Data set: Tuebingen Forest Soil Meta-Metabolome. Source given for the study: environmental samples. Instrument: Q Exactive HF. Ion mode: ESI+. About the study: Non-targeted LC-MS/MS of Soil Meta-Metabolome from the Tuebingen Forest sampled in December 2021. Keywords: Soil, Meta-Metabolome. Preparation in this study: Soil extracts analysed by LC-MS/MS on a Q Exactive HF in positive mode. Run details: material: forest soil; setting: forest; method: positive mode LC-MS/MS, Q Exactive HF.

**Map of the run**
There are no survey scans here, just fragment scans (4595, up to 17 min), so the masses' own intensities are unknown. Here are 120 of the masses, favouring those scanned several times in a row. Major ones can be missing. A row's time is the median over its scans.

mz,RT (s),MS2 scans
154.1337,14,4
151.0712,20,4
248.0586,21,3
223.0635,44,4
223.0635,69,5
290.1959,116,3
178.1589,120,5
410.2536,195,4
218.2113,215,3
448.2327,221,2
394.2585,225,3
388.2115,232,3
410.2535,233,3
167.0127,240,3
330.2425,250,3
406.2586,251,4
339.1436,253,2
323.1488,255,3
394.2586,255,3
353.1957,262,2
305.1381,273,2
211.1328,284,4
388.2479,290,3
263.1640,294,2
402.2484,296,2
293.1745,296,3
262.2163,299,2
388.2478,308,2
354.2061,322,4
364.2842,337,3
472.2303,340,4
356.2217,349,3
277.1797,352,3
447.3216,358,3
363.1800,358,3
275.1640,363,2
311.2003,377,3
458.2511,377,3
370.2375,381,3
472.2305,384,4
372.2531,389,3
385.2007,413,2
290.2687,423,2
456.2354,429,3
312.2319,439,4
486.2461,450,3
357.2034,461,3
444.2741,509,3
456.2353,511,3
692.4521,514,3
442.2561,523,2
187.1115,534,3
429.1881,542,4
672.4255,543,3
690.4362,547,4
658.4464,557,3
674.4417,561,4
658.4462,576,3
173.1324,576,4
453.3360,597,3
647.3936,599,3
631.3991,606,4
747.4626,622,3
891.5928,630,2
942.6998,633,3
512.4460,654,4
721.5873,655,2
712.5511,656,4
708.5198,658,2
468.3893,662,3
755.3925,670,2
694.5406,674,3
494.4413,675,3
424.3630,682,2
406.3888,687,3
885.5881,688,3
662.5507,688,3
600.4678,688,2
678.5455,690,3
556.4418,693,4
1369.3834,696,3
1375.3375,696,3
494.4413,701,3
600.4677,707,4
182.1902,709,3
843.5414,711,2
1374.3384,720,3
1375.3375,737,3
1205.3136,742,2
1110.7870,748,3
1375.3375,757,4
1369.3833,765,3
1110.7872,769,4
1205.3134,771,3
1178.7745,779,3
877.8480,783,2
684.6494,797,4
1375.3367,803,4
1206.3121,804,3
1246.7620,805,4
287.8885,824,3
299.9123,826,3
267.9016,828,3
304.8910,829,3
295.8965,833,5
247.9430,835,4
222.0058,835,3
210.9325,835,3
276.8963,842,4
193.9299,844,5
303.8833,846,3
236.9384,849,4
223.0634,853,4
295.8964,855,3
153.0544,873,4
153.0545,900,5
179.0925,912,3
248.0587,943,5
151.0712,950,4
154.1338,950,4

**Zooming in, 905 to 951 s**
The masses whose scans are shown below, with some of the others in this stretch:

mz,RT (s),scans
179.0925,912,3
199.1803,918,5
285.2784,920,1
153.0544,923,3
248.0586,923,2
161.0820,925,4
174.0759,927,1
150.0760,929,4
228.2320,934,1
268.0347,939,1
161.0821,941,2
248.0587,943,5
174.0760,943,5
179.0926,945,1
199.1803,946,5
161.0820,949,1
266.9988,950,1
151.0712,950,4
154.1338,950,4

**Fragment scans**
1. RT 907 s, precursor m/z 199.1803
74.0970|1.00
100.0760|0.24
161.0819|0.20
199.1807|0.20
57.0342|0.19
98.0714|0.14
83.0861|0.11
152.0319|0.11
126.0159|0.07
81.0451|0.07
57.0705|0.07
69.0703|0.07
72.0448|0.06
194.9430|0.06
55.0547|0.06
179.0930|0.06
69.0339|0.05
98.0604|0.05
Likely formula C11H22N2O ([M+H]+, ion C11H23N2O+). (p = 0.96).
Possible structures for C11H22N2O [M+H]+ (probability): 3-cyclohexyl-1,1-diethylurea, CCN(CC)C(=O)NC1CCCCC1, p=29%; none of these, p=71%
Peak assignments: 199.1807 precursor; 100.0760 C5H10NO+; 98.0604 C5H8NO+; 83.0861 C6H11+; 81.0451 C4H5N2+; 74.0970 C4H12N+; 72.0448 C3H6NO+; 69.0703 C5H9+; 69.0339 C4H5O+; 57.0705 C4H9+; 57.0342 C3H5O+; 55.0547 C4H7+

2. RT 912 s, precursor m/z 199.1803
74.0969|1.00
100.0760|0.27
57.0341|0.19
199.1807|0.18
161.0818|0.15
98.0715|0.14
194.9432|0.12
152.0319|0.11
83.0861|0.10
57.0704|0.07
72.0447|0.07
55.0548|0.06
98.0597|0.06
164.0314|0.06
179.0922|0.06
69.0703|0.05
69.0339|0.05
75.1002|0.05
Likely formula C11H22N2O ([M+H]+, ion C11H23N2O+). (p = 0.95).
Possible structures for C11H22N2O [M+H]+ (probability): 3-cyclohexyl-1,1-diethylurea, CCN(CC)C(=O)NC1CCCCC1, p=29%; none of these, p=71%
Peak assignments: 199.1807 precursor; 100.0760 C5H10NO+; 98.0597 C5H8NO+; 83.0861 C6H11+; 74.0969 C4H12N+; 72.0447 C3H6NO+; 69.0703 C5H9+; 69.0339 C4H5O+; 57.0704 C4H9+; 57.0341 C3H5O+; 55.0548 C4H7+

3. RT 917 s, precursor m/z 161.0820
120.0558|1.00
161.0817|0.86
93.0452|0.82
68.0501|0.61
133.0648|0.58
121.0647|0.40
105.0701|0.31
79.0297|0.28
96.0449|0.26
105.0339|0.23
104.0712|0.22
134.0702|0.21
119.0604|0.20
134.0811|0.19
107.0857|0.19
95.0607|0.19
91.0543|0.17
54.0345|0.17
Composition C8H9N4+; not identified further. (p = 0.96).
Peak assignments: 161.0817 precursor; 120.0558 C6H6N3+; 119.0604 C7H7N2+; 95.0607 C5H7N2+; 93.0452 C5H5N2+; 79.0297 C4H3N2+; 68.0501 C4H6N+; 54.0345 C3H4N+

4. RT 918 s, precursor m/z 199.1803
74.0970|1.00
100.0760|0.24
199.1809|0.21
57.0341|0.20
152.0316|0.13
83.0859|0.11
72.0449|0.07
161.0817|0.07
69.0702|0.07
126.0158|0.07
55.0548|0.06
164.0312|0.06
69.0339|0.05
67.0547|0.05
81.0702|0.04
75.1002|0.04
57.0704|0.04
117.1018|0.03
Likely formula C11H22N2O ([M+H]+, ion C11H23N2O+). (p = 0.97).
Possible structures for C11H22N2O [M+H]+ (probability): 3-cyclohexyl-1,1-diethylurea, CCN(CC)C(=O)NC1CCCCC1, p=30%; none of these, p=70%
Peak assignments: 199.1809 precursor; 100.0760 C5H10NO+; 83.0859 C6H11+; 81.0702 C6H9+; 74.0970 C4H12N+; 72.0449 C3H6NO+; 69.0702 C5H9+; 69.0339 C4H5O+; 67.0547 C5H7+; 57.0341 C3H5O+; 55.0548 C4H7+

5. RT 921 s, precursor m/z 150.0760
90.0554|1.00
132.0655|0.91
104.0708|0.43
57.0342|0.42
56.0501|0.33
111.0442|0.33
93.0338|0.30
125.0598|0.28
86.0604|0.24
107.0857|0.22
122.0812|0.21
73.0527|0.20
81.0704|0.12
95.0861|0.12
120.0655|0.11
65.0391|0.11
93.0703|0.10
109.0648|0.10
Composition C5H12NO4+; not identified further. (p = 0.99).
Peak assignments: 132.0655 C5H10NO3+; 122.0812 C4H12NO3+; 120.0655 C4H10NO3+; 104.0708 C4H10NO2+; 90.0554 C3H8NO2+; 86.0604 C4H8NO+; 57.0342 C3H5O+; 56.0501 C3H6N+

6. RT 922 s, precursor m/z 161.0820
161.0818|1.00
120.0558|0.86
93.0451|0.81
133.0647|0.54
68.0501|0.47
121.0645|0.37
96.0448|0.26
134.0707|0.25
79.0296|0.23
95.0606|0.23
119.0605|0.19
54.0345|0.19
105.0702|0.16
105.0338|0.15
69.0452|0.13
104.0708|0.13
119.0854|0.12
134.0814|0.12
Composition C8H9N4+; not identified further. (p = 0.96).
Peak assignments: 161.0818 precursor; 121.0645 C6H7N3+•; 120.0558 C6H6N3+; 119.0605 C7H7N2+; 95.0606 C5H7N2+; 93.0451 C5H5N2+; 79.0296 C4H3N2+; 69.0452 C3H5N2+; 68.0501 C4H6N+; 54.0345 C3H4N+

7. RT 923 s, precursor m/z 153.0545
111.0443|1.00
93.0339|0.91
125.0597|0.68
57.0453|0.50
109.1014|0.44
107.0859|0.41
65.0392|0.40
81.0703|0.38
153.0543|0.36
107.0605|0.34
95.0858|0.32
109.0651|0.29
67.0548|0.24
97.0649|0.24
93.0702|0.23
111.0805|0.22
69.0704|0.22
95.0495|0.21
Composition C8H9O3+; not identified further. (p = 1.00).
Possible structures for C8H8O3 [M+H]+ (probability): Tetrahydrophthalic anhydride, O=C1OC(=O)C2CC=CCC12, p=7%; 3,4-dioxatricyclo[5.2.1.02,6]dec-8-en-5-one, O=C1OOC2C3C=CC(C3)C12, p=5%; 7-methylidene-3,9-dioxatricyclo[4.3.0.02,4]nonan-8-one, C=C1C(=O)OC2C1CC1OC12, p=3%; none of these, p=85%
Peak assignments: 153.0543 precursor; 125.0597 C7H9O2+; 111.0443 C6H7O2+; 109.0651 C7H9O+; 97.0649 C6H9O+; 95.0495 C6H7O+; 93.0339 C6H5O+; 81.0703 C6H9+; 69.0704 C5H9+; 67.0548 C5H7+; 65.0392 C5H5+

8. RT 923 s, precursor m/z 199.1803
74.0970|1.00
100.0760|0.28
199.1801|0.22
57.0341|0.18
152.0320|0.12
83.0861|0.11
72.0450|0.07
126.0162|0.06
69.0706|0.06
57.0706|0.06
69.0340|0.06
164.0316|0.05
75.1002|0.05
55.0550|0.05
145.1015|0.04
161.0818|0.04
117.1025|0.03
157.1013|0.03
Likely formula C11H22N2O ([M+H]+, ion C11H23N2O+). (p = 0.98).
Possible structures for C11H22N2O [M+H]+ (probability): 3-cyclohexyl-1,1-diethylurea, CCN(CC)C(=O)NC1CCCCC1, p=30%; none of these, p=70%
Peak assignments: 199.1801 precursor; 100.0760 C5H10NO+; 83.0861 C6H11+; 74.0970 C4H12N+; 72.0450 C3H6NO+; 69.0706 C5H9+; 69.0340 C4H5O+; 57.0706 C4H9+; 57.0341 C3H5O+; 55.0550 C4H7+

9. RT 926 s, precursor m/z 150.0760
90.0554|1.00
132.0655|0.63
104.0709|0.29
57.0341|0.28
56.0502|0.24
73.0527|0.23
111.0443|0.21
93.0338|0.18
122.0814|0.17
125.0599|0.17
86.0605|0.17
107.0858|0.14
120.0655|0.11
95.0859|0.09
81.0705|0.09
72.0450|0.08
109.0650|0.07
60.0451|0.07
Composition C5H12NO4+; not identified further. (p = 0.99).
Peak assignments: 132.0655 C5H10NO3+; 122.0814 C4H12NO3+; 120.0655 C4H10NO3+; 104.0709 C4H10NO2+; 90.0554 C3H8NO2+; 86.0605 C4H8NO+; 72.0450 C3H6NO+; 60.0451 C2H6NO+; 57.0341 C3H5O+; 56.0502 C3H6N+

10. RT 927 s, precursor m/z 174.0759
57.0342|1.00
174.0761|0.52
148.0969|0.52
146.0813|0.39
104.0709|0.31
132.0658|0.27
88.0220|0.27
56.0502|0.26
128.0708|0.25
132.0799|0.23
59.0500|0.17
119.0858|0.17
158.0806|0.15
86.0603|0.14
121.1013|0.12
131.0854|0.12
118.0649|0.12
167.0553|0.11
Composition C7H12NO4+; not identified further. (p = 0.98).
Possible structures for C7H11NO4 [M+H]+ (probability): 2-(2-oxobutanoylamino)propanoic acid, CCC(=O)C(=O)NC(C)C(=O)O, p=19%; none of these, p=81%
Peak assignments: 174.0761 precursor; 146.0813 C6H12NO3+; 132.0658 C5H10NO3+; 128.0708 C6H10NO2+; 104.0709 C4H10NO2+; 86.0603 C4H8NO+; 59.0500 C3H7O+; 57.0342 C3H5O+; 56.0502 C3H6N+

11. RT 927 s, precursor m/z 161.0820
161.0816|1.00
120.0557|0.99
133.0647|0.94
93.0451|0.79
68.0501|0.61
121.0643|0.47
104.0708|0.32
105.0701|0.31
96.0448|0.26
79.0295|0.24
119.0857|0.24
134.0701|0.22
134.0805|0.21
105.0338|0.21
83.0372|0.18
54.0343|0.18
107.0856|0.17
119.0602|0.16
Composition C8H9N4+; not identified further. (p = 0.96).
Peak assignments: 161.0816 precursor; 121.0643 C6H7N3+•; 120.0557 C6H6N3+; 119.0602 C7H7N2+; 93.0451 C5H5N2+; 79.0295 C4H3N2+; 68.0501 C4H6N+; 54.0343 C3H4N+

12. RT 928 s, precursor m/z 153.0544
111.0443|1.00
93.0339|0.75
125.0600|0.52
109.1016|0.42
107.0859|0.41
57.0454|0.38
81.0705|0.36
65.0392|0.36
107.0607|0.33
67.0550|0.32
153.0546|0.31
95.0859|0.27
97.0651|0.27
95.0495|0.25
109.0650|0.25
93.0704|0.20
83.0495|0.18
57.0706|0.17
Composition C8H9O3+; not identified further. (p = 1.00).
Peak assignments: 153.0546 precursor; 125.0600 C7H9O2+; 111.0443 C6H7O2+; 109.0650 C7H9O+; 97.0651 C6H9O+; 95.0495 C6H7O+; 93.0339 C6H5O+; 83.0495 C5H7O+; 81.0705 C6H9+; 67.0550 C5H7+; 65.0392 C5H5+

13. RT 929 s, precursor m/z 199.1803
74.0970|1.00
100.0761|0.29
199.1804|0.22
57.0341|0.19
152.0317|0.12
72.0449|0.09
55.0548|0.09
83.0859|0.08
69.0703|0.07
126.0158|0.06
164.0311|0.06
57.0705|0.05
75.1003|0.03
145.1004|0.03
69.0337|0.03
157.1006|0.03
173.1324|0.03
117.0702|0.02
Likely formula C11H22N2O ([M+H]+, ion C11H23N2O+). (p = 0.98).
Possible structures for C11H22N2O [M+H]+ (probability): 3-cyclohexyl-1,1-diethylurea, CCN(CC)C(=O)NC1CCCCC1, p=30%; none of these, p=70%
Peak assignments: 199.1804 precursor; 100.0761 C5H10NO+; 83.0859 C6H11+; 74.0970 C4H12N+; 72.0449 C3H6NO+; 69.0703 C5H9+; 57.0705 C4H9+; 57.0341 C3H5O+; 55.0548 C4H7+

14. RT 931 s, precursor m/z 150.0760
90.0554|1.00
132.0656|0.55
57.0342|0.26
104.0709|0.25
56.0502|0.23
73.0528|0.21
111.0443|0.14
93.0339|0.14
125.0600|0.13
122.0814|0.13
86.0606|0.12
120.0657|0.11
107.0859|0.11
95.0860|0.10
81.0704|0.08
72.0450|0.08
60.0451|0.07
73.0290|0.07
Likely formula C5H11NO4 ([M+H]+, ion C5H12NO4+). (p = 0.90).
Peak assignments: 132.0656 C5H10NO3+; 122.0814 C4H12NO3+; 120.0657 C4H10NO3+; 104.0709 C4H10NO2+; 90.0554 C3H8NO2+; 86.0606 C4H8NO+; 73.0290 C3H5O2+; 72.0450 C3H6NO+; 60.0451 C2H6NO+; 57.0342 C3H5O+; 56.0502 C3H6N+

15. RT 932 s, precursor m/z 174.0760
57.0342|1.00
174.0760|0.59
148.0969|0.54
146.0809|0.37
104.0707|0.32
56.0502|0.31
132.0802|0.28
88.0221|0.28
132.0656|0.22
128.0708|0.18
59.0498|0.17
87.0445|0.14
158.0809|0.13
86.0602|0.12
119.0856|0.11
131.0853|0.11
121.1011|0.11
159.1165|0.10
Composition C7H12NO4+; not identified further. (p = 0.98).
Possible structures for C7H11NO4 [M+H]+ (probability): 2-(2-oxobutanoylamino)propanoic acid, CCC(=O)C(=O)NC(C)C(=O)O, p=19%; none of these, p=81%
Peak assignments: 174.0760 precursor; 146.0809 C6H12NO3+; 132.0656 C5H10NO3+; 128.0708 C6H10NO2+; 104.0707 C4H10NO2+; 87.0445 C4H7O2+; 86.0602 C4H8NO+; 59.0498 C3H7O+; 57.0342 C3H5O+; 56.0502 C3H6N+

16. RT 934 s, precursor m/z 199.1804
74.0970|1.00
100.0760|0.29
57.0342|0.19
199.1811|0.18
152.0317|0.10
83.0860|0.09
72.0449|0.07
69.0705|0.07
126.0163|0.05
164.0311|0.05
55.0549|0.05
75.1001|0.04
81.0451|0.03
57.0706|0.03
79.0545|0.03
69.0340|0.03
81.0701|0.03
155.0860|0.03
Likely formula C11H22N2O ([M+H]+, ion C11H23N2O+). (p = 0.97).
Possible structures for C11H22N2O [M+H]+ (probability): 3-cyclohexyl-1,1-diethylurea, CCN(CC)C(=O)NC1CCCCC1, p=30%; none of these, p=70%
Peak assignments: 199.1811 precursor; 100.0760 C5H10NO+; 83.0860 C6H11+; 74.0970 C4H12N+; 72.0449 C3H6NO+; 69.0705 C5H9+; 57.0342 C3H5O+; 55.0549 C4H7+

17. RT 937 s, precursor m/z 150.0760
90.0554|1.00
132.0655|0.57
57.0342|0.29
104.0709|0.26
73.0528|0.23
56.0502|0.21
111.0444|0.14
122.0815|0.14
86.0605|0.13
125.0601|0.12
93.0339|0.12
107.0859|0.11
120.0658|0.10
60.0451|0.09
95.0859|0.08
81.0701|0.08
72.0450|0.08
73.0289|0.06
Likely formula C5H11NO4 ([M+H]+, ion C5H12NO4+). (p = 0.90).
Peak assignments: 132.0655 C5H10NO3+; 122.0815 C4H12NO3+; 120.0658 C4H10NO3+; 104.0709 C4H10NO2+; 90.0554 C3H8NO2+; 86.0605 C4H8NO+; 73.0289 C3H5O2+; 72.0450 C3H6NO+; 60.0451 C2H6NO+; 57.0342 C3H5O+; 56.0502 C3H6N+

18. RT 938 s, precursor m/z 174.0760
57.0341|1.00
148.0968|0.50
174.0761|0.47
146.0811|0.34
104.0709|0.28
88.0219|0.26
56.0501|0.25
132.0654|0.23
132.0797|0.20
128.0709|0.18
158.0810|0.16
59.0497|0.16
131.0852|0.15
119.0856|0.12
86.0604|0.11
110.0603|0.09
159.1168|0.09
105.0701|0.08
Composition C7H12NO4+; not identified further. (p = 0.98).
Possible structures for C7H11NO4 [M+H]+ (probability): 2-(2-oxobutanoylamino)propanoic acid, CCC(=O)C(=O)NC(C)C(=O)O, p=19%; none of these, p=81%
Peak assignments: 174.0761 precursor; 146.0811 C6H12NO3+; 132.0654 C5H10NO3+; 128.0709 C6H10NO2+; 110.0603 C6H8NO+; 104.0709 C4H10NO2+; 86.0604 C4H8NO+; 59.0497 C3H7O+; 57.0341 C3H5O+; 56.0501 C3H6N+

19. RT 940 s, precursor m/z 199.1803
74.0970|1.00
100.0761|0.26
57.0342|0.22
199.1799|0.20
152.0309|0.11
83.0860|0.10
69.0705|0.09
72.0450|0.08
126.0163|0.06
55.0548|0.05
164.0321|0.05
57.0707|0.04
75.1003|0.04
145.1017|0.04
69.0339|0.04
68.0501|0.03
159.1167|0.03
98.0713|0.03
Likely formula C11H22N2O ([M+H]+, ion C11H23N2O+). (p = 0.98).
Possible structures for C11H22N2O [M+H]+ (probability): 3-cyclohexyl-1,1-diethylurea, CCN(CC)C(=O)NC1CCCCC1, p=30%; none of these, p=70%
Peak assignments: 199.1799 precursor; 100.0761 C5H10NO+; 83.0860 C6H11+; 74.0970 C4H12N+; 72.0450 C3H6NO+; 69.0705 C5H9+; 57.0707 C4H9+; 57.0342 C3H5O+; 55.0548 C4H7+

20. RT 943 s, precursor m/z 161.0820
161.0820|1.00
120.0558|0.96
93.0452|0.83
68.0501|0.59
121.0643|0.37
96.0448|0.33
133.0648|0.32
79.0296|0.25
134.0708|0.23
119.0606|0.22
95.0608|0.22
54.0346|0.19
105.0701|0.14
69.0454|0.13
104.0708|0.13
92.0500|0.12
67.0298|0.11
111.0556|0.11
Composition C8H9N4+; not identified further. (p = 1.00).
Peak assignments: 161.0820 precursor; 134.0708 C7H8N3+; 121.0643 C6H7N3+•; 120.0558 C6H6N3+; 119.0606 C7H7N2+; 95.0608 C5H7N2+; 93.0452 C5H5N2+; 92.0500 C6H6N+; 79.0296 C4H3N2+; 69.0454 C3H5N2+; 68.0501 C4H6N+; 67.0298 C3H3N2+; 54.0346 C3H4N+

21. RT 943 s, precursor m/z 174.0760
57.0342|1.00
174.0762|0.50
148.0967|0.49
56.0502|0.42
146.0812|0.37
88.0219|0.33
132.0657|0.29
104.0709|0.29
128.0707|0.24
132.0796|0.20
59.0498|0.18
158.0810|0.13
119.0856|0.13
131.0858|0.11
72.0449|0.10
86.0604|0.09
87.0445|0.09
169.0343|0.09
Composition C7H12NO4+; not identified further. (p = 0.98).
Possible structures for C7H11NO4 [M+H]+ (probability): 2-(2-oxobutanoylamino)propanoic acid, CCC(=O)C(=O)NC(C)C(=O)O, p=19%; none of these, p=81%
Peak assignments: 174.0762 precursor; 146.0812 C6H12NO3+; 132.0657 C5H10NO3+; 128.0707 C6H10NO2+; 104.0709 C4H10NO2+; 87.0445 C4H7O2+; 86.0604 C4H8NO+; 72.0449 C3H6NO+; 59.0498 C3H7O+; 57.0342 C3H5O+; 56.0502 C3H6N+

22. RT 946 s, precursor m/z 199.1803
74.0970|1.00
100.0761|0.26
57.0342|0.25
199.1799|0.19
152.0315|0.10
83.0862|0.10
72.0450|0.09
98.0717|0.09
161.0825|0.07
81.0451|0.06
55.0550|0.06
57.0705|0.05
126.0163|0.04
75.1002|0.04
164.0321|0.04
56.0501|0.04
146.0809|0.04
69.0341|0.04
Likely formula C11H22N2O ([M+H]+, ion C11H23N2O+). (p = 0.97).
Possible structures for C11H22N2O [M+H]+ (probability): 3-cyclohexyl-1,1-diethylurea, CCN(CC)C(=O)NC1CCCCC1, p=30%; none of these, p=70%
Peak assignments: 199.1799 precursor; 100.0761 C5H10NO+; 83.0862 C6H11+; 81.0451 C4H5N2+; 74.0970 C4H12N+; 72.0450 C3H6NO+; 57.0705 C4H9+; 57.0342 C3H5O+; 55.0550 C4H7+

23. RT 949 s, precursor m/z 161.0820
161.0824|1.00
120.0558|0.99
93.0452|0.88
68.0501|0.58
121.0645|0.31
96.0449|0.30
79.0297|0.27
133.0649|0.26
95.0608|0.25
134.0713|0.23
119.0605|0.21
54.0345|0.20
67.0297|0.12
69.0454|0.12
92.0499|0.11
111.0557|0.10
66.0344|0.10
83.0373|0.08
Composition C8H9N4+; not identified further. (p = 1.00).
Peak assignments: 161.0824 precursor; 134.0713 C7H8N3+; 121.0645 C6H7N3+•; 120.0558 C6H6N3+; 119.0605 C7H7N2+; 95.0608 C5H7N2+; 93.0452 C5H5N2+; 92.0499 C6H6N+; 79.0297 C4H3N2+; 69.0454 C3H5N2+; 68.0501 C4H6N+; 67.0297 C3H3N2+; 66.0344 C4H4N+; 54.0345 C3H4N+

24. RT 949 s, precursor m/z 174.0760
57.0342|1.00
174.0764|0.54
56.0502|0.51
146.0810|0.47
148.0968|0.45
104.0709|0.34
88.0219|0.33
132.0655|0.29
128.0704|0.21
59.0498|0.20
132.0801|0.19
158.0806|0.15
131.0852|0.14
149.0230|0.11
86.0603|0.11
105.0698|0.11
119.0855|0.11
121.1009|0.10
Composition C7H12NO4+; not identified further. (p = 0.98).
Possible structures for C7H11NO4 [M+H]+ (probability): 2-(2-oxobutanoylamino)propanoic acid, CCC(=O)C(=O)NC(C)C(=O)O, p=19%; none of these, p=81%
Peak assignments: 174.0764 precursor; 146.0810 C6H12NO3+; 132.0655 C5H10NO3+; 128.0704 C6H10NO2+; 104.0709 C4H10NO2+; 86.0603 C4H8NO+; 59.0498 C3H7O+; 57.0342 C3H5O+; 56.0502 C3H6N+

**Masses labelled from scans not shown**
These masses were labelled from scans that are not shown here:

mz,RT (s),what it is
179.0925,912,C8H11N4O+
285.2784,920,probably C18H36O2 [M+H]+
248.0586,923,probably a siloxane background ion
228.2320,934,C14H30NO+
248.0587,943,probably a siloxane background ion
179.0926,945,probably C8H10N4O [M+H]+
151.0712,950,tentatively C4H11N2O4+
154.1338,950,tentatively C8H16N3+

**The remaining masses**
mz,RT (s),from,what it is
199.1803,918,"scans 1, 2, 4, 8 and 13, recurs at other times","probably C11H22N2O [M+H]+ (perhaps background, or a peak's tail)"
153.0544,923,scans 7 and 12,C8H9O3+
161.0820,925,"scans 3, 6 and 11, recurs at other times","C8H9N4+ (perhaps background, or a peak's tail)"
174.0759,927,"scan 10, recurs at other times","C7H12NO4+ (perhaps background, or a peak's tail)"
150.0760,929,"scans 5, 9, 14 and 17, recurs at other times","probably C5H11NO4 [M+H]+ (perhaps background, or a peak's tail)"
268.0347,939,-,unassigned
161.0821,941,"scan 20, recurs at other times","C8H9N4+ (perhaps background, or a peak's tail)"
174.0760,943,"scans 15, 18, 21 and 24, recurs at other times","C7H12NO4+ (perhaps background, or a peak's tail)"
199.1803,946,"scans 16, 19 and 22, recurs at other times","probably C11H22N2O [M+H]+ (perhaps background, or a peak's tail)"
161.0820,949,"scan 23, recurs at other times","C8H9N4+ (perhaps background, or a peak's tail)"
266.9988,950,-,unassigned